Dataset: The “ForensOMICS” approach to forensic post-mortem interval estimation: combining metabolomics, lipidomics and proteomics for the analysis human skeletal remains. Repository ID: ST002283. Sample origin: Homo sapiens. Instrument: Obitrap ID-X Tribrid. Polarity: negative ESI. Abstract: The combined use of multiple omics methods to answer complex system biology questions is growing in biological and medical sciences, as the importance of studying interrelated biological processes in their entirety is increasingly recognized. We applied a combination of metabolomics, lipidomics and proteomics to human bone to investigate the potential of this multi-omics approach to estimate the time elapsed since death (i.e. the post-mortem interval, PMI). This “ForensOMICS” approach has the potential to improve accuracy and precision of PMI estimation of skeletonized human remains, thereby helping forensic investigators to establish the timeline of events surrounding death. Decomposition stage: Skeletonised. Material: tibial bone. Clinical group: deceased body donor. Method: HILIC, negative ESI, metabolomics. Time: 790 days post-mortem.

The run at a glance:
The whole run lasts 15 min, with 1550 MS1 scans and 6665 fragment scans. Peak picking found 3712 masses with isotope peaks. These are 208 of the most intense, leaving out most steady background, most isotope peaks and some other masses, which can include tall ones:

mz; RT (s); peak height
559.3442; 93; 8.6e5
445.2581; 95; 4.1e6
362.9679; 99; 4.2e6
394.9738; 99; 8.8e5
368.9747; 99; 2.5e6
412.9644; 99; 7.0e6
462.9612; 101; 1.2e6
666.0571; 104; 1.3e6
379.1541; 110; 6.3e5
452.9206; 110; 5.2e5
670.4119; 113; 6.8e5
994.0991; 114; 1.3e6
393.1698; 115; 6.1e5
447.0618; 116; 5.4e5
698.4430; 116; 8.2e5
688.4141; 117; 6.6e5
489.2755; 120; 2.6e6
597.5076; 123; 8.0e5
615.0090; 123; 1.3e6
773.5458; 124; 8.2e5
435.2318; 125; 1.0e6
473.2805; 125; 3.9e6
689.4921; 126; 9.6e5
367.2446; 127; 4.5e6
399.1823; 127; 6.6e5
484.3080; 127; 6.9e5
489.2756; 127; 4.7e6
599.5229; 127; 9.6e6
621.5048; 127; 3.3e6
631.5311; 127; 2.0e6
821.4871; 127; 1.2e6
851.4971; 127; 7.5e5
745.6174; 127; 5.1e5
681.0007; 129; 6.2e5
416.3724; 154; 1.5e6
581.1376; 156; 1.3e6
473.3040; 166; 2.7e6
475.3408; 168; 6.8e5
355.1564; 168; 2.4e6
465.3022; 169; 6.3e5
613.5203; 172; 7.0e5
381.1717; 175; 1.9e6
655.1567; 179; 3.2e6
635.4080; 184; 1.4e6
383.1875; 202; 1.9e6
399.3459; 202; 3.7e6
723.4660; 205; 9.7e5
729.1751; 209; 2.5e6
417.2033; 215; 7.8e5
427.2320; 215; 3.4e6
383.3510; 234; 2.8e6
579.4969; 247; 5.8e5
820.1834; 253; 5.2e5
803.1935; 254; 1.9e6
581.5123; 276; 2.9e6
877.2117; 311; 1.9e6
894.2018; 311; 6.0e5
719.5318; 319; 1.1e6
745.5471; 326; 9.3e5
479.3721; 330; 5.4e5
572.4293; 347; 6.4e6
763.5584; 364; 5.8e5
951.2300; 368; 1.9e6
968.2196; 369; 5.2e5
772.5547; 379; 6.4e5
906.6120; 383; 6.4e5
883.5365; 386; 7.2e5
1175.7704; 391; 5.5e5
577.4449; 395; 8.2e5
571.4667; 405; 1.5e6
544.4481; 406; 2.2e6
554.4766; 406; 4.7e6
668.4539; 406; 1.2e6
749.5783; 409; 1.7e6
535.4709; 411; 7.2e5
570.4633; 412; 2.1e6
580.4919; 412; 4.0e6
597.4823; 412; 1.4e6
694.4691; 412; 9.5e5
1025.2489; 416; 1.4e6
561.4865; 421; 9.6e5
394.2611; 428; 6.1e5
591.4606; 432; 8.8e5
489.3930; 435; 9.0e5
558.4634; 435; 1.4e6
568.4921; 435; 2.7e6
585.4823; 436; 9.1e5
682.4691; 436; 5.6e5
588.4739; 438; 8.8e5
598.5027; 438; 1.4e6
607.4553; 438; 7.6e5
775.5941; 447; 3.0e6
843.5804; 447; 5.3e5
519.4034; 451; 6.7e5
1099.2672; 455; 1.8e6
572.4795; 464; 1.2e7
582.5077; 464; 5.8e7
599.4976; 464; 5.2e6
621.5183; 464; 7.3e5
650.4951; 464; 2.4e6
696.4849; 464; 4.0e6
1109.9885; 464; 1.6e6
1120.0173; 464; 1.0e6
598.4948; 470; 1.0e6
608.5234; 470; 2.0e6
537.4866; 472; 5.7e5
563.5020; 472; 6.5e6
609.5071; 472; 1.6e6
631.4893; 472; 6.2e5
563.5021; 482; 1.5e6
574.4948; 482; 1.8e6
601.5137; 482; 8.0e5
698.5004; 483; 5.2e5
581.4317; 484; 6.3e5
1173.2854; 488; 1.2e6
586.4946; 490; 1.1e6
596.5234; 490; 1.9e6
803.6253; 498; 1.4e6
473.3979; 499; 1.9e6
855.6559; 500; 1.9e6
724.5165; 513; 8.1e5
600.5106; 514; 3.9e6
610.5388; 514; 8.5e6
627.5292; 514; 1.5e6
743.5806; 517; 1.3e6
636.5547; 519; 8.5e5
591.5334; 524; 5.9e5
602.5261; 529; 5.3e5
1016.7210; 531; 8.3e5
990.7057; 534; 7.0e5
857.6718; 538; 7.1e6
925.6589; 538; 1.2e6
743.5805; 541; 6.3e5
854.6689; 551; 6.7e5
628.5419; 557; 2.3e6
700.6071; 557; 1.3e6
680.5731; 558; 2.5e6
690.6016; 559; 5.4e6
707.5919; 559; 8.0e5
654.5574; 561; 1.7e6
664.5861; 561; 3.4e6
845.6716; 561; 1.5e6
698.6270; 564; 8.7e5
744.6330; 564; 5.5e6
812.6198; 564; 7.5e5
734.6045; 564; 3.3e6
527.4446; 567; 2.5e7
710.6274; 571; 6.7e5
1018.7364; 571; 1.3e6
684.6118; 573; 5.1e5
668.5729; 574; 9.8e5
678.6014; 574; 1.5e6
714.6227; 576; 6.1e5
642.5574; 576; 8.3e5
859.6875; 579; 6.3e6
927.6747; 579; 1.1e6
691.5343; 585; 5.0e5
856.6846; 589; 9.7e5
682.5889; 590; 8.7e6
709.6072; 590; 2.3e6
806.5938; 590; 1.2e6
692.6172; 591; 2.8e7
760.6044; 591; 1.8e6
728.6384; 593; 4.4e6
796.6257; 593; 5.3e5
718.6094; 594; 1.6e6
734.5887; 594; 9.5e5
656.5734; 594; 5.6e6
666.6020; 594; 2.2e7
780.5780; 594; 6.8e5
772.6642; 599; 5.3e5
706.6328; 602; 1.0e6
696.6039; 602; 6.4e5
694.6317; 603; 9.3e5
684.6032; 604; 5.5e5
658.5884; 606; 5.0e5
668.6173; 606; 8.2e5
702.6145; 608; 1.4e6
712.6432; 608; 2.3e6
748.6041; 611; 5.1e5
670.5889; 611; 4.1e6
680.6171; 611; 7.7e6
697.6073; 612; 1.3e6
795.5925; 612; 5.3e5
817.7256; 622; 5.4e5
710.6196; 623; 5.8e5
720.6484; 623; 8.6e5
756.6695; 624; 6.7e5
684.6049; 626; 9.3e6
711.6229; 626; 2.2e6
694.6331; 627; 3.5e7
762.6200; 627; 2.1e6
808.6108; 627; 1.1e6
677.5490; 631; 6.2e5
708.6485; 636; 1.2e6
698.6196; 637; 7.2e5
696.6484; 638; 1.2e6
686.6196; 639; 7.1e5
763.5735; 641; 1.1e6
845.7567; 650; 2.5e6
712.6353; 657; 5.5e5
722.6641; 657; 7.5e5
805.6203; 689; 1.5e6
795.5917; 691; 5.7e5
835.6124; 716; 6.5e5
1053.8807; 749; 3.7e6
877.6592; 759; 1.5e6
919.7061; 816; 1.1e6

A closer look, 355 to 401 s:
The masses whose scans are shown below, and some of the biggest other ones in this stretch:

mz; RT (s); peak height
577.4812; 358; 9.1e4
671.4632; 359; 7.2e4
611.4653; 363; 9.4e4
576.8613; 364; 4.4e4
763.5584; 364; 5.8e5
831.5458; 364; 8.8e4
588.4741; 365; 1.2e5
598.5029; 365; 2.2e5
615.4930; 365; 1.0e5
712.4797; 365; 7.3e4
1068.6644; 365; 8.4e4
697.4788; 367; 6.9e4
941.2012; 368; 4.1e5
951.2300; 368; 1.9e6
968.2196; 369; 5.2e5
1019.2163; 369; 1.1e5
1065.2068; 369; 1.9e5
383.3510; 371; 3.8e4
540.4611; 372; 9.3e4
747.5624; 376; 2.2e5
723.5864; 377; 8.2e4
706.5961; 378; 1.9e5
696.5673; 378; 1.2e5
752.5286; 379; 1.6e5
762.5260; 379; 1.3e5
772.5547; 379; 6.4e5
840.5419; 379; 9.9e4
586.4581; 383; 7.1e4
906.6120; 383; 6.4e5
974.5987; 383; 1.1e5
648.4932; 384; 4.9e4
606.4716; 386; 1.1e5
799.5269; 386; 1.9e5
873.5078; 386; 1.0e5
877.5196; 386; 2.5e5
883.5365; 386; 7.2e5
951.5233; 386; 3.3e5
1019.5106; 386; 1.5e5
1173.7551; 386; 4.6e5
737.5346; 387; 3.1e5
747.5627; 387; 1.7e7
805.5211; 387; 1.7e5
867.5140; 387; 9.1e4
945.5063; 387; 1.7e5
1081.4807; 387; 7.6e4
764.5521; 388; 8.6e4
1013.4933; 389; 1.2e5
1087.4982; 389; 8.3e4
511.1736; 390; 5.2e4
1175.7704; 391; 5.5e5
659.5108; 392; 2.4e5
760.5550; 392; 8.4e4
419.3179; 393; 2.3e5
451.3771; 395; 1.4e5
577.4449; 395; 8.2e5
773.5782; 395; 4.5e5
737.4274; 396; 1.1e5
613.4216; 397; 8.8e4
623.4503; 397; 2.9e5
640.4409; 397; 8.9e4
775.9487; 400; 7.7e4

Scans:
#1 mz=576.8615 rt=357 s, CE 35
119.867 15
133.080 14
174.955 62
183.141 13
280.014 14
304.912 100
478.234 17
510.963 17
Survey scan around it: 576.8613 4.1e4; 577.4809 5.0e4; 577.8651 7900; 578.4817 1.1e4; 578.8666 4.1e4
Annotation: Reads as inorganic or metal-containing ion. The spectrum may be mixed.

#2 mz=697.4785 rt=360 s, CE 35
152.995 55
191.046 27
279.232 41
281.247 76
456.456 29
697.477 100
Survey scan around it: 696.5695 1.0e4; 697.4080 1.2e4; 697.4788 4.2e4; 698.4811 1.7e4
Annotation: Lipid: PA 18:1_18:2 (C39H71O8P, [M-H]-).
Annotated peaks: 697.477: precursor; 281.247: C18H33O2-; 279.232: C18H31O2-; 191.046: C7H12O4P-; 152.995: C3H6O5P-

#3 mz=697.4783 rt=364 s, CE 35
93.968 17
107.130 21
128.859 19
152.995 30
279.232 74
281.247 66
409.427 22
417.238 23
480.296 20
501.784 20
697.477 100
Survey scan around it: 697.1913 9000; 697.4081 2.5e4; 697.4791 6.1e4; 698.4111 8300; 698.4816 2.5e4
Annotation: [M-H]- of PA 18:1_18:2, C39H71O8P (rule-based lipid annotation).
Annotated peaks: 697.477: precursor; 417.238: C21H38O6P-; 281.247: C18H33O2-; 279.232: C18H31O2-; 152.995: C3H6O5P-

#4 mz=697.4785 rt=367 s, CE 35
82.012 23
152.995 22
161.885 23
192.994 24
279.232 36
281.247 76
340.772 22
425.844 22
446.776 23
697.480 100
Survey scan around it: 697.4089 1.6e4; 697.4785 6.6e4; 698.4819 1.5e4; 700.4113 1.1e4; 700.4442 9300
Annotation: [M-H]- of PA 18:1_18:2, C39H71O8P (rule-based lipid annotation).
Annotated peaks: 697.480: precursor; 281.247: C18H33O2-; 279.232: C18H31O2-; 152.995: C3H6O5P-

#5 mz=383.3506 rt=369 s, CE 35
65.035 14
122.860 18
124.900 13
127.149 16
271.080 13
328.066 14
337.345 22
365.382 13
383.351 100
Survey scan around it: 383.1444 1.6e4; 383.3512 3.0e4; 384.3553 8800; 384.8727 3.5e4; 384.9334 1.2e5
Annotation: Ion formula probably C24H47O3-. This scan alone may not settle the call.

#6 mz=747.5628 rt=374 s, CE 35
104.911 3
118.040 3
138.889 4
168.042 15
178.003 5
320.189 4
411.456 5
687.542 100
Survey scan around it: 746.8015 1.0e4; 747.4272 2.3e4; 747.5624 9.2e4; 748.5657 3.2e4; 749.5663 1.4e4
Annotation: Fragments are those of a sphingomyelin. Mass fits SM 34:1;O2, C39H79N2O6P, as [M+HCOO]-.
Annotated peaks: 687.542: C38H76N2O6P-; 411.456: C28H59O-; 168.042: C4H11NO4P-

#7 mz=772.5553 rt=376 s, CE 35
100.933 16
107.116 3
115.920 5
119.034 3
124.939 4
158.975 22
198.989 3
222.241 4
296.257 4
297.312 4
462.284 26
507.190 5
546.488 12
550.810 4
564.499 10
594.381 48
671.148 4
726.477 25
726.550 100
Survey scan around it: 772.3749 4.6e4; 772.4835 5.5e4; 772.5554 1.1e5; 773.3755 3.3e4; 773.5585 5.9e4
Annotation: The ion is C42H78NO11-. Class: Sphingolipids.
Annotated peaks: 726.550: C41H76NO9-; 594.381: C29H56NO11-; 564.499: C35H66NO4-; 546.488: C35H64NO3-; 296.257: C18H34NO2-

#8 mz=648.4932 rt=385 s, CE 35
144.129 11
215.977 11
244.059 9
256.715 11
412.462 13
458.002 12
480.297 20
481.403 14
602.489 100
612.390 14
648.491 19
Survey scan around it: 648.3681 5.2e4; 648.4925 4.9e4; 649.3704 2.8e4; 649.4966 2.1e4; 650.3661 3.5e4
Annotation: The ion is C37H66N3O6-. This scan alone may not settle the call. The spectrum may be mixed.
Annotated peaks: 648.491: precursor; 602.489: C36H64N3O4-; 412.462: C26H58N3-

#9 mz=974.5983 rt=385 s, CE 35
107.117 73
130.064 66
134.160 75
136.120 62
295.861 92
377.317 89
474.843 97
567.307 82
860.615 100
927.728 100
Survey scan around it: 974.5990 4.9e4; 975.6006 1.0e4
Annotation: Ion formula probably C48H89NNaO17-. This ion alone may not settle the call. Much of the strong signal is not assigned to this ion.

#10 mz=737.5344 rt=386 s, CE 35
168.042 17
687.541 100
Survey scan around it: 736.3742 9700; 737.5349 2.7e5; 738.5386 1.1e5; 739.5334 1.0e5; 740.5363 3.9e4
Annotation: Candidate ion formulas, none certain: C39H78O10P- 0.39. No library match.

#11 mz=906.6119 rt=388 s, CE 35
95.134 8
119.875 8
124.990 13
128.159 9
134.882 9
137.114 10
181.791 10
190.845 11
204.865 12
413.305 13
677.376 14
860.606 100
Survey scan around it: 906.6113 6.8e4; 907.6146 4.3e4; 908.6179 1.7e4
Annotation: Ion formula probably C47H88NO15-. This scan alone may not settle the call.
Annotated peaks: 860.606: C46H86NO13-; 677.376: C33H57O14-; 413.305: C27H41O3-

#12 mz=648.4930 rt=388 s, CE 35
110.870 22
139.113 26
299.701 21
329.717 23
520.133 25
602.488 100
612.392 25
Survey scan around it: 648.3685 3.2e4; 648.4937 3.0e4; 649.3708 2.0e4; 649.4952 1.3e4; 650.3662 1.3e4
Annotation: The ion is C37H66N3O6-. This scan alone may not settle the call. The spectrum may be mixed.
Annotated peaks: 602.488: C36H64N3O4-; 139.113: C9H15O-

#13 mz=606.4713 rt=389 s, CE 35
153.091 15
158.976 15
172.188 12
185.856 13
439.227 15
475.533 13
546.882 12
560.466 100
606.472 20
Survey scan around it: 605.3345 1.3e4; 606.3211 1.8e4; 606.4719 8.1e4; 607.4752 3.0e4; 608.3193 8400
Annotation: The ion is C36H64NO6-. This scan alone may not settle the call.
Annotated peaks: 606.472: precursor; 560.466: C35H62NO4-; 153.091: C9H13O2-

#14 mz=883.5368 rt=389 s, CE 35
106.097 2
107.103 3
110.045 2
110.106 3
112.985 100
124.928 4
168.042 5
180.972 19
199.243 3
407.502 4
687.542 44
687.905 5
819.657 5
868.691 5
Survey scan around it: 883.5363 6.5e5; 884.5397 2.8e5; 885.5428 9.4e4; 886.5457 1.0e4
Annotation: Ion formula probably C47H80O13P-. This scan alone may not settle the call. Much of the strong signal is not assigned to this ion.

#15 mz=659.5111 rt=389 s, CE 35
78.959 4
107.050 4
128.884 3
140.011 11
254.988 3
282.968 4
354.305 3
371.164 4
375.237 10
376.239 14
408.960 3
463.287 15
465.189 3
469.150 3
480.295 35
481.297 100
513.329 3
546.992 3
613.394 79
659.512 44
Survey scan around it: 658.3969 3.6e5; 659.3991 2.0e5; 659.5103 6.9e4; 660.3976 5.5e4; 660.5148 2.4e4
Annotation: Ion formula probably C36H72N2O6P-. Much of the strong signal is not assigned to this ion. The spectrum may be mixed.

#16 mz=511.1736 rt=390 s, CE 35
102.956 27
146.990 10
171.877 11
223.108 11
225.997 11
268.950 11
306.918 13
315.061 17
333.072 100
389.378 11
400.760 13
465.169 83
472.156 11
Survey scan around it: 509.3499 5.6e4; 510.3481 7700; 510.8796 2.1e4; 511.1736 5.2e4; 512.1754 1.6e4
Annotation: Mass differences fit CH2O2 to 465.169. Candidate ion formulas, none certain: C27H31N2O4S2- 0.12. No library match.

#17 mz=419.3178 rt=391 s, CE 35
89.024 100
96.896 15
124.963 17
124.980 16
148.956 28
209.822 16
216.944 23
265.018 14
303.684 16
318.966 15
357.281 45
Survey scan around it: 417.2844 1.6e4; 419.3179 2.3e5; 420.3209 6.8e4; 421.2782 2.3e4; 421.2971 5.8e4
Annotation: Candidate ion formulas, none certain: C26H43O4- 0.20. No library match.

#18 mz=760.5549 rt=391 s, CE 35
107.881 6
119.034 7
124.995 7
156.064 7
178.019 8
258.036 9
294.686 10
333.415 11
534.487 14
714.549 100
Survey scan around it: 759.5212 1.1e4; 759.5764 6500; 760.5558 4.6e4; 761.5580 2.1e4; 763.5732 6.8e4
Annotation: Ion formula probably C41H78NO11-.
Annotated peaks: 714.549: C40H76NO9-; 534.487: C34H64NO3-; 119.034: C4H7O4-

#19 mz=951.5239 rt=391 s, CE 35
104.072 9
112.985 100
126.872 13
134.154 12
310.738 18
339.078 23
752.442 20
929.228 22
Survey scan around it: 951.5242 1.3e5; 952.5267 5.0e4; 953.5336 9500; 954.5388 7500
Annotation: Elutes with scan 14, and the two masses fit one molecule, C46H79O11P, as [M+HCOO]- there and [M+HCOO+HCOONa]- here. From this scan alone: A weak lead: PI 38:5, C47H81O13P, [M-H+HCOONa]-. This ion alone may not settle the call.
Annotated peaks: 112.985: C2H2NaO4-

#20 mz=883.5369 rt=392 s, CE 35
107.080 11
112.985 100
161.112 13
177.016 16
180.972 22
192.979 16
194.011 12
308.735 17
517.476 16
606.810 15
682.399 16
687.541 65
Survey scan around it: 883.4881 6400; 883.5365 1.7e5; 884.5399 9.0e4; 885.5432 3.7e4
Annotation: Appears at about the same time as scan 19, and together they fit one molecule, C47H81O13P, as [M-H+HCOONa]- there and [M-H]- here. The ion is then C47H80O13P-.

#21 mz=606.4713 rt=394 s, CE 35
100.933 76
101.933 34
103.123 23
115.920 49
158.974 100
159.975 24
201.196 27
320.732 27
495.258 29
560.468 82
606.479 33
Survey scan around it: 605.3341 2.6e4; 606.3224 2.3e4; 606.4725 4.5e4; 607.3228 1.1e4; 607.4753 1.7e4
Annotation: The ion is C36H64NO6-. This scan alone may not settle the call. Much of the strong signal is not assigned to this ion.

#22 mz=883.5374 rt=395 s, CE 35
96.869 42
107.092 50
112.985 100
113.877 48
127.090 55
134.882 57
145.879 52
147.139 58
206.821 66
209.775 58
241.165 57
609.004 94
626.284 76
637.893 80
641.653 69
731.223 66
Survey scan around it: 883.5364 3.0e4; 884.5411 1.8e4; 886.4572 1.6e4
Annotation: Appears at about the same time as scan 19, and the two masses fit one molecule, C47H81O13P, as [M-H+HCOONa]- there and [M-H]- here. The ion is then C47H80O13P-.

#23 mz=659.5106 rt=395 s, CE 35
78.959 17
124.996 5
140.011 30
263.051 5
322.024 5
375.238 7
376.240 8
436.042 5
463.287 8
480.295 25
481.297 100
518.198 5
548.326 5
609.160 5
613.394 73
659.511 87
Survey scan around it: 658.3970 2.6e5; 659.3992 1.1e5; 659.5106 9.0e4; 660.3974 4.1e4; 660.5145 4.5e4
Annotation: Ion formula probably C36H72N2O6P-. Much of the strong signal is not assigned to this ion. The spectrum may be mixed.

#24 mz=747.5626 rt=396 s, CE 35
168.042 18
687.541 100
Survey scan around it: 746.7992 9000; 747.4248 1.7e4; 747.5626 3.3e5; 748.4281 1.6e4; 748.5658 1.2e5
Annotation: Fragments are those of a sphingomyelin. Mass fits SM 34:1;O2, C39H79N2O6P, as [M+HCOO]-. Only the total of carbons and double bonds is known.
Annotated peaks: 687.541: C38H76N2O6P-; 168.042: C4H11NO4P-

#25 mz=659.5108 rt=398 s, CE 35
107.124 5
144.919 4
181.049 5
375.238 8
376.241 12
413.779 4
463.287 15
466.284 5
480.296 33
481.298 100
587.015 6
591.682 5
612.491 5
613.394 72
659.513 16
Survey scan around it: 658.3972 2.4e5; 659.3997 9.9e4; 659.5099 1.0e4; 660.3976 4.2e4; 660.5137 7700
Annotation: Ion formula probably C36H72N2O6P-. Much of the strong signal is not assigned to this ion. The spectrum may be mixed.

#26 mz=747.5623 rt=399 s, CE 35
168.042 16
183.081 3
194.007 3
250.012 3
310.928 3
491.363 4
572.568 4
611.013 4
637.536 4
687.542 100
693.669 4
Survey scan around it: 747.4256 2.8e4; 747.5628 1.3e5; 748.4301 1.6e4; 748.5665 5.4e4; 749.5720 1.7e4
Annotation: [M+HCOO]- of SM 34:1;O2, C39H79N2O6P (rule-based lipid annotation). Only the total of carbons and double bonds is known.
Annotated peaks: 687.542: C38H76N2O6P-; 168.042: C4H11NO4P-

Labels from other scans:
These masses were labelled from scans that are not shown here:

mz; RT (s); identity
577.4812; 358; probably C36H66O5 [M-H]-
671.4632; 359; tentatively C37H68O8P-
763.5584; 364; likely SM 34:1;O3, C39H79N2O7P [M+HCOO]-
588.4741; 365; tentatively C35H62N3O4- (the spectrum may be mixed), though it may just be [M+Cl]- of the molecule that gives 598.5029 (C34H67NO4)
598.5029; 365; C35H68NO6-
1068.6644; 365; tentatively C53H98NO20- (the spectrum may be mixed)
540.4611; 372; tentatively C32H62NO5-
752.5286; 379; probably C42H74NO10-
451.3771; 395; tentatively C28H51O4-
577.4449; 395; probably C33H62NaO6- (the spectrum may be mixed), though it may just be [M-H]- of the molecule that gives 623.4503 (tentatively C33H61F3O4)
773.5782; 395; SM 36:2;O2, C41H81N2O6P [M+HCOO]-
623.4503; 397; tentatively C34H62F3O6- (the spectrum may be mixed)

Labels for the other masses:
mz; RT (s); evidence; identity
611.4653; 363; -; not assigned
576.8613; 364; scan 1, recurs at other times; probably an inorganic or metal-containing ion (perhaps background, or a peak's tail)
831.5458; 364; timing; probably [M+HCOO+HCOONa]- of the molecule that gives 763.5584 (likely SM 34:1;O3)
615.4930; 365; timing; probably [M+NO3]- of the molecule that gives 598.5029 (C34H67NO4)
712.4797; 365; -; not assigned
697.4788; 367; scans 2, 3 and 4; PA 18:1_18:2, C39H71O8P [M-H]-
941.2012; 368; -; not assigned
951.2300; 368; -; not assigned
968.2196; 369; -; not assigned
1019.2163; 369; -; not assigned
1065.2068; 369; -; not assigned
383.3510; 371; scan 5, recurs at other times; tentatively C24H47O3- (perhaps background, or a peak's tail)
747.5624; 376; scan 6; SM 34:1;O2, C39H79N2O6P [M+HCOO]-
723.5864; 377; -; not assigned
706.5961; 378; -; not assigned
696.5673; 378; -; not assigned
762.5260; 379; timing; probably [M+Cl]- of the molecule that gives 772.5547 (C41H77NO9)
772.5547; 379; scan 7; C42H78NO11-, which with 762.5260 and 840.5419 fits [M+HCOO]- of C41H77NO9
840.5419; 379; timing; probably [M+HCOO+HCOONa]- of the molecule that gives 772.5547 (C41H77NO9)
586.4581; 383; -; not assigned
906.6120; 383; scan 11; tentatively C47H88NO15-
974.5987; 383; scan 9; tentatively C48H89NNaO17- (the spectrum may be mixed)
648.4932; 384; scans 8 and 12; probably C37H66N3O6- (the spectrum may be mixed)
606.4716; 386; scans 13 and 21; probably C36H64NO6-
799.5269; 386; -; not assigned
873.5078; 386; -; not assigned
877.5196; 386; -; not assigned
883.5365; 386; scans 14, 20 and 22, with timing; probably [M-H]- of the molecule that gives 951.5233 (tentatively PI 38:5)
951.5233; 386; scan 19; tentatively PI 38:5, C47H81O13P [M-H+HCOONa]-
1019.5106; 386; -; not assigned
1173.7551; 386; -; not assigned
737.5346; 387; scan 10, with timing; probably [M+Cl]- of the molecule that gives 747.5627 (SM 34:1;O2)
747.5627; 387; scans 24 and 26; SM 34:1;O2, C39H79N2O6P [M+HCOO]-
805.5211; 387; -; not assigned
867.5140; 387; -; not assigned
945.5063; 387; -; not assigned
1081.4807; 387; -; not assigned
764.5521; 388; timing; probably [M+NO3]- of the molecule that gives 747.5627 (SM 34:1;O2)
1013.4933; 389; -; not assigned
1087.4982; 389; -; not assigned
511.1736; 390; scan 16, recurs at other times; not assigned (perhaps background, or a peak's tail)
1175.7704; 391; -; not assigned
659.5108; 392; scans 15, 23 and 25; tentatively C36H72N2O6P- (the spectrum may be mixed)
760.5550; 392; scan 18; tentatively C41H78NO11-
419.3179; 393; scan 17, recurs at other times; not assigned (perhaps background, or a peak's tail)
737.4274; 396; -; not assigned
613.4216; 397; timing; probably [M+Cl]- of the molecule that gives 623.4503 (tentatively C33H61F3O4)
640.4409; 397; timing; probably [M+NO3]- of the molecule that gives 623.4503 (tentatively C33H61F3O4)
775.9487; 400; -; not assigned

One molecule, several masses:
- At 364 s, 2 masses probably come from one molecule, likely SM 34:1;O3 (C39H79N2O7P): 763.5584 [M+HCOO]- and 831.5458 [M+HCOO+HCOONa]-.
- At 365 s, 2 masses probably come from one molecule, C34H67NO4: 598.5029 [M+HCOO]- and 615.4930 [M+NO3]-.
- At 379 s, 3 masses probably come from one molecule, C41H77NO9: 772.5547 [M+HCOO]-, 762.5260 [M+Cl]- and 840.5419 [M+HCOO+HCOONa]-.
- At 386 s, 2 masses probably come from one molecule, tentatively PI 38:5 (C47H81O13P): 951.5233 [M-H+HCOONa]- and 883.5365 [M-H]-.
- At 387 s, 3 masses probably come from one molecule, SM 34:1;O2 (C39H79N2O6P): 747.5627 [M+HCOO]-, 737.5346 [M+Cl]- and 764.5521 [M+NO3]-.
- At 397 s, 3 masses probably come from one molecule, C33H61F3O4: 623.4503 [M+HCOO]-, 613.4216 [M+Cl]- and 640.4409 [M+NO3]-.